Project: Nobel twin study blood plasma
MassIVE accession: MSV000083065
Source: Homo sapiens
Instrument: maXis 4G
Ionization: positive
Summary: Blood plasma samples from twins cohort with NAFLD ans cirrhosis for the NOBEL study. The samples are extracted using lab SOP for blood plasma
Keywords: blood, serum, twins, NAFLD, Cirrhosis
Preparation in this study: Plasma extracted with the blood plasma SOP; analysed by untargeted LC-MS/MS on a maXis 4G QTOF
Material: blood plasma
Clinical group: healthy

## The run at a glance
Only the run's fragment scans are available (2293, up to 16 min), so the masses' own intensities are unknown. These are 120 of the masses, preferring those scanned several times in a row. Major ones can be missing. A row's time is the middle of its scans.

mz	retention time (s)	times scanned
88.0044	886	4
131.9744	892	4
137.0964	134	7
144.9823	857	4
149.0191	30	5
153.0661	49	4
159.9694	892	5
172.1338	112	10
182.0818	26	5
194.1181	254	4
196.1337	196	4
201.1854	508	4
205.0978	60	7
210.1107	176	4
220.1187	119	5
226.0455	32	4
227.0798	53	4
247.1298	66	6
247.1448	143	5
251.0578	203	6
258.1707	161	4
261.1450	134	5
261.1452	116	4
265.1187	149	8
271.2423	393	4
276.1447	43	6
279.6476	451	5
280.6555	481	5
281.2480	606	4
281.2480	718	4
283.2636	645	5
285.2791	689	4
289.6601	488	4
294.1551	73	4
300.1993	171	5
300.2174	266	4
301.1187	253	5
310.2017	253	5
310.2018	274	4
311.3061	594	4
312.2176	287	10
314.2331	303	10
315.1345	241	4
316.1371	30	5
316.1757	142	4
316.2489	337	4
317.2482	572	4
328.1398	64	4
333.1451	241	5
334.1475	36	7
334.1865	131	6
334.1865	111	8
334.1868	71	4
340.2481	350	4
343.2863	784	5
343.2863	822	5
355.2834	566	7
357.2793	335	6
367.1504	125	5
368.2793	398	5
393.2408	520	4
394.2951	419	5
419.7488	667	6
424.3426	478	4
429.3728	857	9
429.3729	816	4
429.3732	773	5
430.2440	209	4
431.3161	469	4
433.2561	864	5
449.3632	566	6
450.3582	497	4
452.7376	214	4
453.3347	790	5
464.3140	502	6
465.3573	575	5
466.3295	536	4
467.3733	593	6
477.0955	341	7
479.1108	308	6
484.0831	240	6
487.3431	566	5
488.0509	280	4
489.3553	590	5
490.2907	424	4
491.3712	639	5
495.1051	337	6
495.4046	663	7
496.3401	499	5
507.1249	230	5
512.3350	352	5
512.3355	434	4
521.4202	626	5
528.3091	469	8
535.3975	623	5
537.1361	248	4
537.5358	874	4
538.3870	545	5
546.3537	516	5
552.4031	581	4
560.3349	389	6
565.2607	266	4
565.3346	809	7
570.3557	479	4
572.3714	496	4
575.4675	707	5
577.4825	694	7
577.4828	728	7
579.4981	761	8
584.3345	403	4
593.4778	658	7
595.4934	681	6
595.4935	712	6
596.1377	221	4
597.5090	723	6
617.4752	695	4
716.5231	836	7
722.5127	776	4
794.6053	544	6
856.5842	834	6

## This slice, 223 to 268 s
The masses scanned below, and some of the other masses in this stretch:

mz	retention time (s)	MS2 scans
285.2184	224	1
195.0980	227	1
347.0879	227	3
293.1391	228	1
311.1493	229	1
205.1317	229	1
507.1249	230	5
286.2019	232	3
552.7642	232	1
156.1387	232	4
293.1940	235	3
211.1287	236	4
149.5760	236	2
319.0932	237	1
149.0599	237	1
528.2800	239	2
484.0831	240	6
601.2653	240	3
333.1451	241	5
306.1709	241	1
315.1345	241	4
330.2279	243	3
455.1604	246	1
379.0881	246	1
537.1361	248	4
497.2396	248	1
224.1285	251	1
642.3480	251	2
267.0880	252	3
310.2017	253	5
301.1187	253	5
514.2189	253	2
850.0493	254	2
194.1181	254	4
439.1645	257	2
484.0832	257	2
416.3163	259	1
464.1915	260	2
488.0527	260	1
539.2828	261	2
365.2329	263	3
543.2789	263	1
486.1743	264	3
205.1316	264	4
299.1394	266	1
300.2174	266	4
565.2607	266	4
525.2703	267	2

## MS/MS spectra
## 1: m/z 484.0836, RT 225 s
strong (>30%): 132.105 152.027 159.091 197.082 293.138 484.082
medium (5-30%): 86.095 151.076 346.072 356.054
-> Likely O=C(O)C1OC(OC(=O)C(c2ccccc2Cl)N2CCc3sccc3C2)C(O)C(O)C1O or a close isomer (C21H22ClNO8S, [M+H]+).
Assigned peaks:
  151.076 C9H11O2+
  152.027 C8H7ClN+
  293.138 C16H21O5+
  356.054 C15H15ClNO7+
  484.082 precursor

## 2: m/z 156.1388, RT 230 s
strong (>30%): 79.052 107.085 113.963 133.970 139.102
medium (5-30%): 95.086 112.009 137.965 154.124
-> Ion formula probably C9H18NO+. A better scan would help confirm this.

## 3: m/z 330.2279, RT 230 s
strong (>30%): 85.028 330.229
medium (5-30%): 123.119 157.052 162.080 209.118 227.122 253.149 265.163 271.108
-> Ion formula probably C17H32NO5+.

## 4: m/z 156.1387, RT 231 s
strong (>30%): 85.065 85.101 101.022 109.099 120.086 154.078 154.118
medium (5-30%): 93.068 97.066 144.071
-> Ion formula probably C9H18NO+.

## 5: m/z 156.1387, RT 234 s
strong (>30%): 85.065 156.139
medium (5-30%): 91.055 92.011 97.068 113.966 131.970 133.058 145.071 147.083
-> Composition C9H18NO+; not identified further.
Assigned peaks:
  85.065 C5H9O+ (loss of C4H9N)
  156.139 precursor

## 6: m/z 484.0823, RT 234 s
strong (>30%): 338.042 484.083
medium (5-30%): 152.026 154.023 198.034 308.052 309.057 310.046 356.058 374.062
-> Likely O=C(O)C1OC(OC(=O)C(c2ccccc2Cl)N2CCc3sccc3C2)C(O)C(O)C1O or a close isomer (C21H22ClNO8S, [M+H]+). Class: Organooxygen compounds.
Assigned peaks:
  152.026 C8H7ClN+
  308.052 C15H15ClNO2S+
  309.057 C12H18ClO5S+
  310.046 C18H13ClNS+
  374.062 C19H17ClNO3S+
  484.083 precursor

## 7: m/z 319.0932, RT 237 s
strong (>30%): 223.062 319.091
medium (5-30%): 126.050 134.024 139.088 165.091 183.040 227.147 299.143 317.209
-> Formula candidates: C15H15N2O6+ 0.63. Top candidate: [M+H]+ of C15H14N2O6. Assuming C15H15N2O6+: fragments: 183.040 C7H7N2O4+, 134.024 C7H4NO2+. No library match.

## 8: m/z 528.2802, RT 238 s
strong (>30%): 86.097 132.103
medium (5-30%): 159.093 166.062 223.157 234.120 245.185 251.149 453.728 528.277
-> Small ions: 132.103 C6H14NO2+, 86.097 C5H12N+. Possible markers: 86.097 (leucine or isoleucine immonium). No formula scored well. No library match.

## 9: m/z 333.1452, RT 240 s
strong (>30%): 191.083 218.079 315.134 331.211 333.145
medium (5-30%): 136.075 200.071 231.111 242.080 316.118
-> Composition C17H21N2O5+; not identified further. A better scan would help confirm this.

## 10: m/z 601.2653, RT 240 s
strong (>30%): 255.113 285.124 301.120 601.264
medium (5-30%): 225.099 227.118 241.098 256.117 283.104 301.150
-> C33H37N4O7+; most likely C33H36N4O7 as [M+H]+. No structure assigned. Class: Tetrapyrroles and derivatives.
Assigned peaks:
  225.099 C9H13N4O3+
  227.118 C14H15N2O+
  241.098 C14H13N2O2+
  255.113 C15H15N2O2+
  283.104 C11H15N4O5+
  285.124 C16H17N2O3+
  301.120 C16H17N2O4+
  301.150 C12H21N4O5+
  601.264 precursor

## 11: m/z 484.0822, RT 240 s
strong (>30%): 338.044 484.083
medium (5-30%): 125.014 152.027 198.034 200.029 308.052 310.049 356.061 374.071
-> Likely O=C(O)C1OC(OC(=O)C(c2ccccc2Cl)N2CCc3sccc3C2)C(O)C(O)C1O or a close isomer (C21H22ClNO8S, [M+H]+).
Assigned peaks:
  152.027 C8H7ClN+
  200.029 C9H11ClNS+
  308.052 C15H15ClNO2S+
  310.049 C14H13ClNO5+
  338.044 C15H13ClNO6+
  374.071 C18H16NO6S+
  484.083 precursor

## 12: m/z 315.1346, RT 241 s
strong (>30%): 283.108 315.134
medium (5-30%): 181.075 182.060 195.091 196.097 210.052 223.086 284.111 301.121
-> C17H19N2O4+; most likely C17H18N2O4 as [M+H]+. No structure assigned.
Possible structures for C17H18N2O4 [M+H]+ (probability):
  6% COC(=O)c1cc(Cc2ccc(N)c(C(=O)OC)c2)ccc1N
  5% COC(=O)c1c(C)nc(C)c(C(=O)OC)c1-c1ccc(N)cc1
  4% COC(=O)c1c(C)nc(C)c(C(=O)OC)c1-c1cccc(N)c1
  4% COC(=O)c1c(C)nc(C)c(C(=O)OC)c1-c1ccccc1N (in silico)
  81% something else
Assigned peaks:
  182.060 C12H8NO+
  196.097 C10H14NO3+
  223.086 C14H11N2O+ (loss of C3H8O3)
  283.108 C16H15N2O3+ (loss of CH4O)
  315.134 precursor

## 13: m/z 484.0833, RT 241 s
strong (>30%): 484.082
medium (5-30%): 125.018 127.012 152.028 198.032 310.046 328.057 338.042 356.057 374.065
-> Ion formula probably C21H23ClNO8S+.
Assigned peaks:
  125.018 C4H10ClS+
  198.032 C9H9ClNO2+
  310.046 C18H13ClNS+
  328.057 C18H15ClNOS+
  374.065 C15H17ClNO8+
  484.082 precursor

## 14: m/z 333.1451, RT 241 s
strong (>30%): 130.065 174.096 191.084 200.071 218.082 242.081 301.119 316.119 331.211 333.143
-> Mass differences fit NH3 to 316.119, CH4O to 301.119, C3H9NO2 to 242.081, C8H13NO5 to 130.065. Small ions: 130.065 C9H8N+. Possible markers: 130.065 (indole methylene). No formula scored well. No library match.

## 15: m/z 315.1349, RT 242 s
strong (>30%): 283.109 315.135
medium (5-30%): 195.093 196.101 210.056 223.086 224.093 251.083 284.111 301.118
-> Ion formula probably C17H19N2O4+.
Possible structures for C17H18N2O4 [M+H]+ (probability):
  8% COC(=O)c1cc(Cc2ccc(N)c(C(=O)OC)c2)ccc1N
  4% COC(=O)c1c(C)nc(C)c(C(=O)OC)c1-c1ccc(N)cc1
  88% something else
Assigned peaks:
  196.101 C13H12N2+•
  210.056 C13H8NO2+
  223.086 C14H11N2O+ (loss of C3H8O3)
  251.083 C15H11N2O2+
  283.109 C16H15N2O3+ (loss of CH4O)
  301.118 C16H17N2O4+ (loss of CH2)
  315.135 precursor

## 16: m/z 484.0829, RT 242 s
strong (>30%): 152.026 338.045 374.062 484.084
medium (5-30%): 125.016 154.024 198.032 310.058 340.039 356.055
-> [M+H]+ of C21H22ClNO8S; a weak lead is O=C(O)C1OC(OC(=O)C(c2ccccc2Cl)N2CCc3sccc3C2)C(O)C(O)C1O or something close to it.
Possible structures for C21H22ClNO8S [M+H]+ (probability):
  37% O=C(O)C1OC(OC(=O)C(c2ccccc2Cl)N2CCc3sccc3C2)C(O)C(O)C1O
  63% something else
Assigned peaks:
  125.016 C7H6Cl+
  152.026 C8H7ClN+
  198.032 C9H9ClNO2+
  338.045 C15H13ClNO6+
  340.039 C18H11ClNO4+
  356.055 C15H15ClNO7+
  374.062 C19H17ClNO3S+
  484.084 precursor

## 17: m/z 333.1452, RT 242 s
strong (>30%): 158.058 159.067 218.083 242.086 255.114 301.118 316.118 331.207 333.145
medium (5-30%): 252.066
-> Composition C17H21N2O5+; not identified further. A better scan would help confirm this.

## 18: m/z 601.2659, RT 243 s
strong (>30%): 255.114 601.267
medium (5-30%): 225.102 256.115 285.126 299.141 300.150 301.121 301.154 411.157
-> C33H37N4O7+; most likely C33H36N4O7 as [M+H]+. No structure assigned. Class: Tetrapyrroles and derivatives.
Assigned peaks:
  225.102 C14H13N2O+
  255.114 C15H15N2O2+
  285.126 C19H15N3+•
  299.141 C20H17N3+•
  300.150 C20H18N3+
  301.121 C19H15N3O+•
  301.154 C17H21N2O3+
  411.157 C22H23N2O6+
  601.267 precursor

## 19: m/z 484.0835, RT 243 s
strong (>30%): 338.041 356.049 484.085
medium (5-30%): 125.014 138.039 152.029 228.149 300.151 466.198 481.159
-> Likely O=C(O)C1OC(OC(=O)C(c2ccccc2Cl)N2CCc3sccc3C2)C(O)C(O)C1O or a close isomer (C21H22ClNO8S, [M+H]+). A better scan would help confirm this.
Assigned peaks:
  138.039 C3H8NO5+
  152.029 C5H11ClNS+
  300.151 C19H23ClN+
  338.041 C19H13ClNOS+
  356.049 C16H17ClO5S+•
  484.085 precursor

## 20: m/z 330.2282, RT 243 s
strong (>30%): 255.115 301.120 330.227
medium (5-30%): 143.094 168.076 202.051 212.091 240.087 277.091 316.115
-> Ion formula probably C17H32NO5+. A better scan would help confirm this. Some main peaks are unassigned, so the spectrum may be mixed.

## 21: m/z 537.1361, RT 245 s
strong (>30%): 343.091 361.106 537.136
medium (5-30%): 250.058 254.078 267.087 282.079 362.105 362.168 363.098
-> Ion formula probably C23H25N2O13+.

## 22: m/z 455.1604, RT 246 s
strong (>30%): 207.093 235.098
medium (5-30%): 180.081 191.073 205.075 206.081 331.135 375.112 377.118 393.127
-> Ion formula probably C22H24ClN6O3+. Class: Azoles.
Assigned peaks:
  180.081 C13H10N+
  191.073 C14H9N+•
  205.075 C8H14ClN2O2+
  207.093 C13H16Cl+
  235.098 C14H11N4+
  331.135 C19H22ClNO2+•
  375.112 C20H16ClN6+
  377.118 C21H18ClN4O+ (loss of CH6N2O2)

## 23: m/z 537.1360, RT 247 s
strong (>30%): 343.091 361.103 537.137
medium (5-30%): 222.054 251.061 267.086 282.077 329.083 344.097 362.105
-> C23H25N2O13+; most likely C23H24N2O13 as [M+H]+. No structure assigned. Class: Organooxygen compounds.
Possible structures for C23H24N2O13 [M+H]+ (probability):
  11% COC(=O)c1c(C)nc(COC2OC(C(=O)O)C(O)C(O)C2O)c(C(=O)OC)c1-c1ccccc1[N+](=O)[O-] (in silico)
  89% something else
Assigned peaks:
  267.086 C13H15O6+
  282.077 C16H12NO4+
  329.083 C9H17N2O11+
  343.091 C14H17NO9+•
  361.103 C17H17N2O7+
  537.137 precursor

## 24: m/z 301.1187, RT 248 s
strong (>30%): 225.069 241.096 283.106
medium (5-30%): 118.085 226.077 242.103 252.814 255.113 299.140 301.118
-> Composition C16H17N2O4+; not identified further.

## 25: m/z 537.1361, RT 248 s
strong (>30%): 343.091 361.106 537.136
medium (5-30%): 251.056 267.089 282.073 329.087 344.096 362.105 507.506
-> C23H25N2O13+; most likely C23H24N2O13 as [M+H]+. No structure assigned.

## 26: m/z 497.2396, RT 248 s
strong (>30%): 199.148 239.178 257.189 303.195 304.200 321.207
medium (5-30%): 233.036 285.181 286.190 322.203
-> Composition C25H37O10+; not identified further. A better scan would help confirm this.
Assigned peaks:
  199.148 C15H19+
  257.189 C18H25O+
  303.195 C19H27O3+
  321.207 C19H29O4+

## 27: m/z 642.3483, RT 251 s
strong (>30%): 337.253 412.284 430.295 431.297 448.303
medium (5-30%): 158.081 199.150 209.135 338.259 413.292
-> [M+H]+ of C32H51NO12; a weak lead is CC(CCC(=O)NCC(=O)O)C1CCC2C3C(O)CC4CC(OC5OC(C(=O)O)C(O)C(O)C5O)CCC4(C)C3CC(O)C12C or something close to it. Class: Steroids and steroid derivatives.
Possible structures for C32H51NO12 [M+H]+ (probability):
  41% CC(CCC(=O)NCC(=O)O)C1CCC2C3C(O)CC4CC(OC5OC(C(=O)O)C(O)C(O)C5O)CCC4(C)C3CC(O)C12C
  4% CC(CCC(=O)NCC(=O)O)C1CCC2C3C(O)CC4CC(O)CCC4(C)C3CC(OC3OC(C(=O)O)C(O)C(O)C3O)C12C (in silico)
  4% CC(CCC(=O)NCC(=O)O)C1CCC2C3CCC4CC(OC5OC(C(=O)O)C(O)C(O)C5O)CC(O)C4(C)C3CC(O)C12C
  51% something else
Assigned peaks:
  158.081 C7H12NO3+
  337.253 C24H33O+
  412.284 C26H38NO3+
  430.295 C26H40NO4+

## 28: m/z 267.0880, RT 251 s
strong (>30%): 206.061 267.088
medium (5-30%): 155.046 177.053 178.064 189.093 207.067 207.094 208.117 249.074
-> Ion formula probably C14H11N4O2+.

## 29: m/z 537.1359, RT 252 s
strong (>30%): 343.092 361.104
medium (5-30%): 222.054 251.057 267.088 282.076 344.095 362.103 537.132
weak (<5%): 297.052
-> C23H25N2O13+; most likely C23H24N2O13 as [M+H]+. No structure assigned. Class: Organooxygen compounds.
Possible structures for C23H24N2O13 [M+H]+ (probability):
  11% COC(=O)c1c(C)nc(COC2OC(C(=O)O)C(O)C(O)C2O)c(C(=O)OC)c1-c1ccccc1[N+](=O)[O-] (in silico)
  89% something else
Assigned peaks:
  251.057 C15H9NO3+•
  267.088 C13H15O6+
  282.076 C16H12NO4+
  297.052 C15H9N2O5+
  343.092 C17H15N2O6+
  361.104 C17H17N2O7+
  362.103 C21H16NO5+
  537.132 precursor

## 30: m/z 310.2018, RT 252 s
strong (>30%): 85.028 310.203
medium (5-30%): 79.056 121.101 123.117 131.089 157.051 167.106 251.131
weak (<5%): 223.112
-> Composition C17H28NO4+; not identified further. Class: Fatty Acyls.
Assigned peaks:
  85.028 C4H5O2+
  121.101 C9H13+
  123.117 C9H15+
  167.106 C10H15O2+
  310.203 precursor

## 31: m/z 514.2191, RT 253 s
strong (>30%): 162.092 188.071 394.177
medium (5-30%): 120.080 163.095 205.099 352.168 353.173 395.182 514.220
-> C26H32N3O8+; most likely C26H31N3O8 as [M+H]+. No structure assigned.
Possible structures for C26H31N3O8 [M+H]+ (probability):
  17% O=C(O)C(Cc1c[nH]c2ccccc12)NC(=O)C(Cc1ccccc1)NC1OC(CO)C(O)C(O)C1O (in silico)
  83% something else
Assigned peaks:
  120.080 C8H10N+
  162.092 C10H12NO+
  188.071 C11H10NO2+
  353.173 C17H25N2O6+
  394.177 C22H24N3O4+
  514.220 precursor

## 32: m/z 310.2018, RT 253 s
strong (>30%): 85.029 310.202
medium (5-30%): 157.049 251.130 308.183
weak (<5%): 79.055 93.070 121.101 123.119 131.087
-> Level 3: CAR 10:3 | C17H27NO4 | [M+H]+.
Assigned peaks:
  79.055 C6H7+
  85.029 C4H5O2+
  93.070 C7H9+
  121.101 C9H13+
  131.087 C10H11+
  251.130 C14H19O4+ (loss of C3H9N)
  310.202 precursor

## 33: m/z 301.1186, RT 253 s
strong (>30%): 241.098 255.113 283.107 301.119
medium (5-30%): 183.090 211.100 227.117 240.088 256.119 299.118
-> Composition C16H17N2O4+; not identified further.
Assigned peaks:
  183.090 C9H13NO3+•
  211.100 C14H13NO+•
  241.098 C14H13N2O2+ (loss of C2H4O2)
  255.113 C15H15N2O2+ (loss of CH2O2)
  283.107 C16H15N2O3+ (loss of H2O)
  301.119 precursor

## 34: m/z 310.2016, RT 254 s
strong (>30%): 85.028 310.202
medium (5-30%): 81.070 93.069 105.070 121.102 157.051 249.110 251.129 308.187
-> acylcarnitine; CAR 10:3; C17H27NO4; [M+H]+.
Assigned peaks:
  81.070 C6H9+
  85.028 C4H5O2+
  105.070 C8H9+
  121.102 C9H13+
  251.129 C14H19O4+ (loss of C3H9N)
  310.202 precursor

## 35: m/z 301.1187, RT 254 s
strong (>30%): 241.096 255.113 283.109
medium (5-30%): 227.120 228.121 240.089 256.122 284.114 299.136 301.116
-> Composition C16H17N2O4+; not identified further.
Assigned peaks:
  255.113 C15H15N2O2+ (loss of CH2O2)
  256.122 C15H16N2O2+•
  283.109 C16H15N2O3+ (loss of H2O)
  301.116 precursor

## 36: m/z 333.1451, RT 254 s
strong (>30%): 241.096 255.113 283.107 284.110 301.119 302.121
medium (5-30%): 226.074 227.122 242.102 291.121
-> C17H21N2O5+; most likely C17H20N2O5 as [M+H]+. No structure assigned.
Assigned peaks:
  226.074 C13H10N2O2+•
  241.096 C11H15NO5+•
  242.102 C11H16NO5+ (loss of C6H5N)
  255.113 C15H15N2O2+ (loss of C2H6O3)
  283.107 C16H15N2O3+
  301.119 C16H17N2O4+ (loss of CH4O)

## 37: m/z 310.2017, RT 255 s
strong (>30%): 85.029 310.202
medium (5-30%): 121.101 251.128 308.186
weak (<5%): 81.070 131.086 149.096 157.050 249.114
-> [M+H]+ of CAR 10:3, C17H27NO4 (rule-based lipid annotation).
Assigned peaks:
  81.070 C6H9+
  85.029 C4H5O2+
  121.101 C9H13+
  131.086 C10H11+
  149.096 C10H13O+
  157.050 C7H9O4+
  251.128 C14H19O4+ (loss of C3H9N)
  310.202 precursor

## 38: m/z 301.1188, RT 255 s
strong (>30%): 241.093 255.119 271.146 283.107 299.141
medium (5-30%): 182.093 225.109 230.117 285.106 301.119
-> Composition C16H17N2O4+; not identified further. Some main peaks are unassigned, so the spectrum may be mixed.

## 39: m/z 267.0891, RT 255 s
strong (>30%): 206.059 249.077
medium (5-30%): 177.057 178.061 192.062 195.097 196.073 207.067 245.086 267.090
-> Mass differences fit C2H4O2 to 207.067. Formula candidates: C14H11N4O2+ 0.09. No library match.

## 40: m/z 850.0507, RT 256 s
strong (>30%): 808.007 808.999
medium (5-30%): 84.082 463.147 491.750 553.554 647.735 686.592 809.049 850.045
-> Mass differences fit C3H6 to 808.007. Small ions: 84.082 C5H10N+. No formula scored well. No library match.

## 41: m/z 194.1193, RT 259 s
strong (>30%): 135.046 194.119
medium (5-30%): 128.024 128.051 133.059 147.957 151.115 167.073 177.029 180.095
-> Reads as inorganic or metal-containing ion. A better scan would help confirm this.

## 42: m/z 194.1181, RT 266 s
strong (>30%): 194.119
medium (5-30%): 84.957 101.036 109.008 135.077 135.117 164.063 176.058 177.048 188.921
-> Ion formula probably C11H16NO2+. A better scan would help confirm this. Some main peaks are unassigned, so the spectrum may be mixed.

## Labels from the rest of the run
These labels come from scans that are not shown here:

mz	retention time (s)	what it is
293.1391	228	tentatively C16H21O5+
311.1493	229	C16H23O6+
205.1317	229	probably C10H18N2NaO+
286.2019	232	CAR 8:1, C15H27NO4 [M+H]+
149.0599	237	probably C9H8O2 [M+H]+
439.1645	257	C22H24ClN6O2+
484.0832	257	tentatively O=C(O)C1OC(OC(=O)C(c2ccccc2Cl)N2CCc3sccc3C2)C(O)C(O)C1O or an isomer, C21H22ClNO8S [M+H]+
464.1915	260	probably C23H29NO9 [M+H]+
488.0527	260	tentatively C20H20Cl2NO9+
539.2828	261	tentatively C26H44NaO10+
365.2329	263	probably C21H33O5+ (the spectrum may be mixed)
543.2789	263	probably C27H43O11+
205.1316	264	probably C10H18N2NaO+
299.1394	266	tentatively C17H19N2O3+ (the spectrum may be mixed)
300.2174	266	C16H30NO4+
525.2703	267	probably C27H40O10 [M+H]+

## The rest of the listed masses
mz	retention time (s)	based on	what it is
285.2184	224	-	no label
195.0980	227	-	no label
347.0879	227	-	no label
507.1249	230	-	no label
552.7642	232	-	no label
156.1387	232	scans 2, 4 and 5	tentatively C9H18NO+
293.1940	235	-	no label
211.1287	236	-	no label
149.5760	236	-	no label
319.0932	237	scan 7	no label
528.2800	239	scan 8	no label
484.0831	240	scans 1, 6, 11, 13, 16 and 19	likely O=C(O)C1OC(OC(=O)C(c2ccccc2Cl)N2CCc3sccc3C2)C(O)C(O)C1O or an isomer, C21H22ClNO8S [M+H]+
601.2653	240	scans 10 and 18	probably C33H36N4O7 [M+H]+
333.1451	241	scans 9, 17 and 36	probably C17H20N2O5 [M+H]+
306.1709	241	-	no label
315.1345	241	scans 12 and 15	probably C17H18N2O4 [M+H]+
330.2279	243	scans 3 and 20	tentatively C17H32NO5+
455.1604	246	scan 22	tentatively C22H24ClN6O3+
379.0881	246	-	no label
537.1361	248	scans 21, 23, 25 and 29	probably C23H24N2O13 [M+H]+
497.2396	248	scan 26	probably C25H37O10+
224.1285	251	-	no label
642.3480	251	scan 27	tentatively CC(CCC(=O)NCC(=O)O)C1CCC2C3C(O)CC4CC(OC5OC(C(=O)O)C(O)C(O)C5O)CCC4(C)C3CC(O)C12C or an isomer, C32H51NO12 [M+H]+
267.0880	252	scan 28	tentatively C14H11N4O2+
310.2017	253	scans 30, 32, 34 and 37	CAR 10:3, C17H27NO4 [M+H]+
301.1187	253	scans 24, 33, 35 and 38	probably C16H17N2O4+
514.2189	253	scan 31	probably C26H31N3O8 [M+H]+
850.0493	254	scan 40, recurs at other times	no label (perhaps background, or a peak's tail)
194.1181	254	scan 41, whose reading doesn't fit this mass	no label
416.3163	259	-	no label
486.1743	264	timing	probably [M+Na]+ of the molecule that gives 464.1915 (C23H29NO9)
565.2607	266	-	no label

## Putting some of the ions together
- At 260 s, 2 masses probably come from one molecule, C23H29NO9: 464.1915 [M+H]+ and 486.1743 [M+Na]+.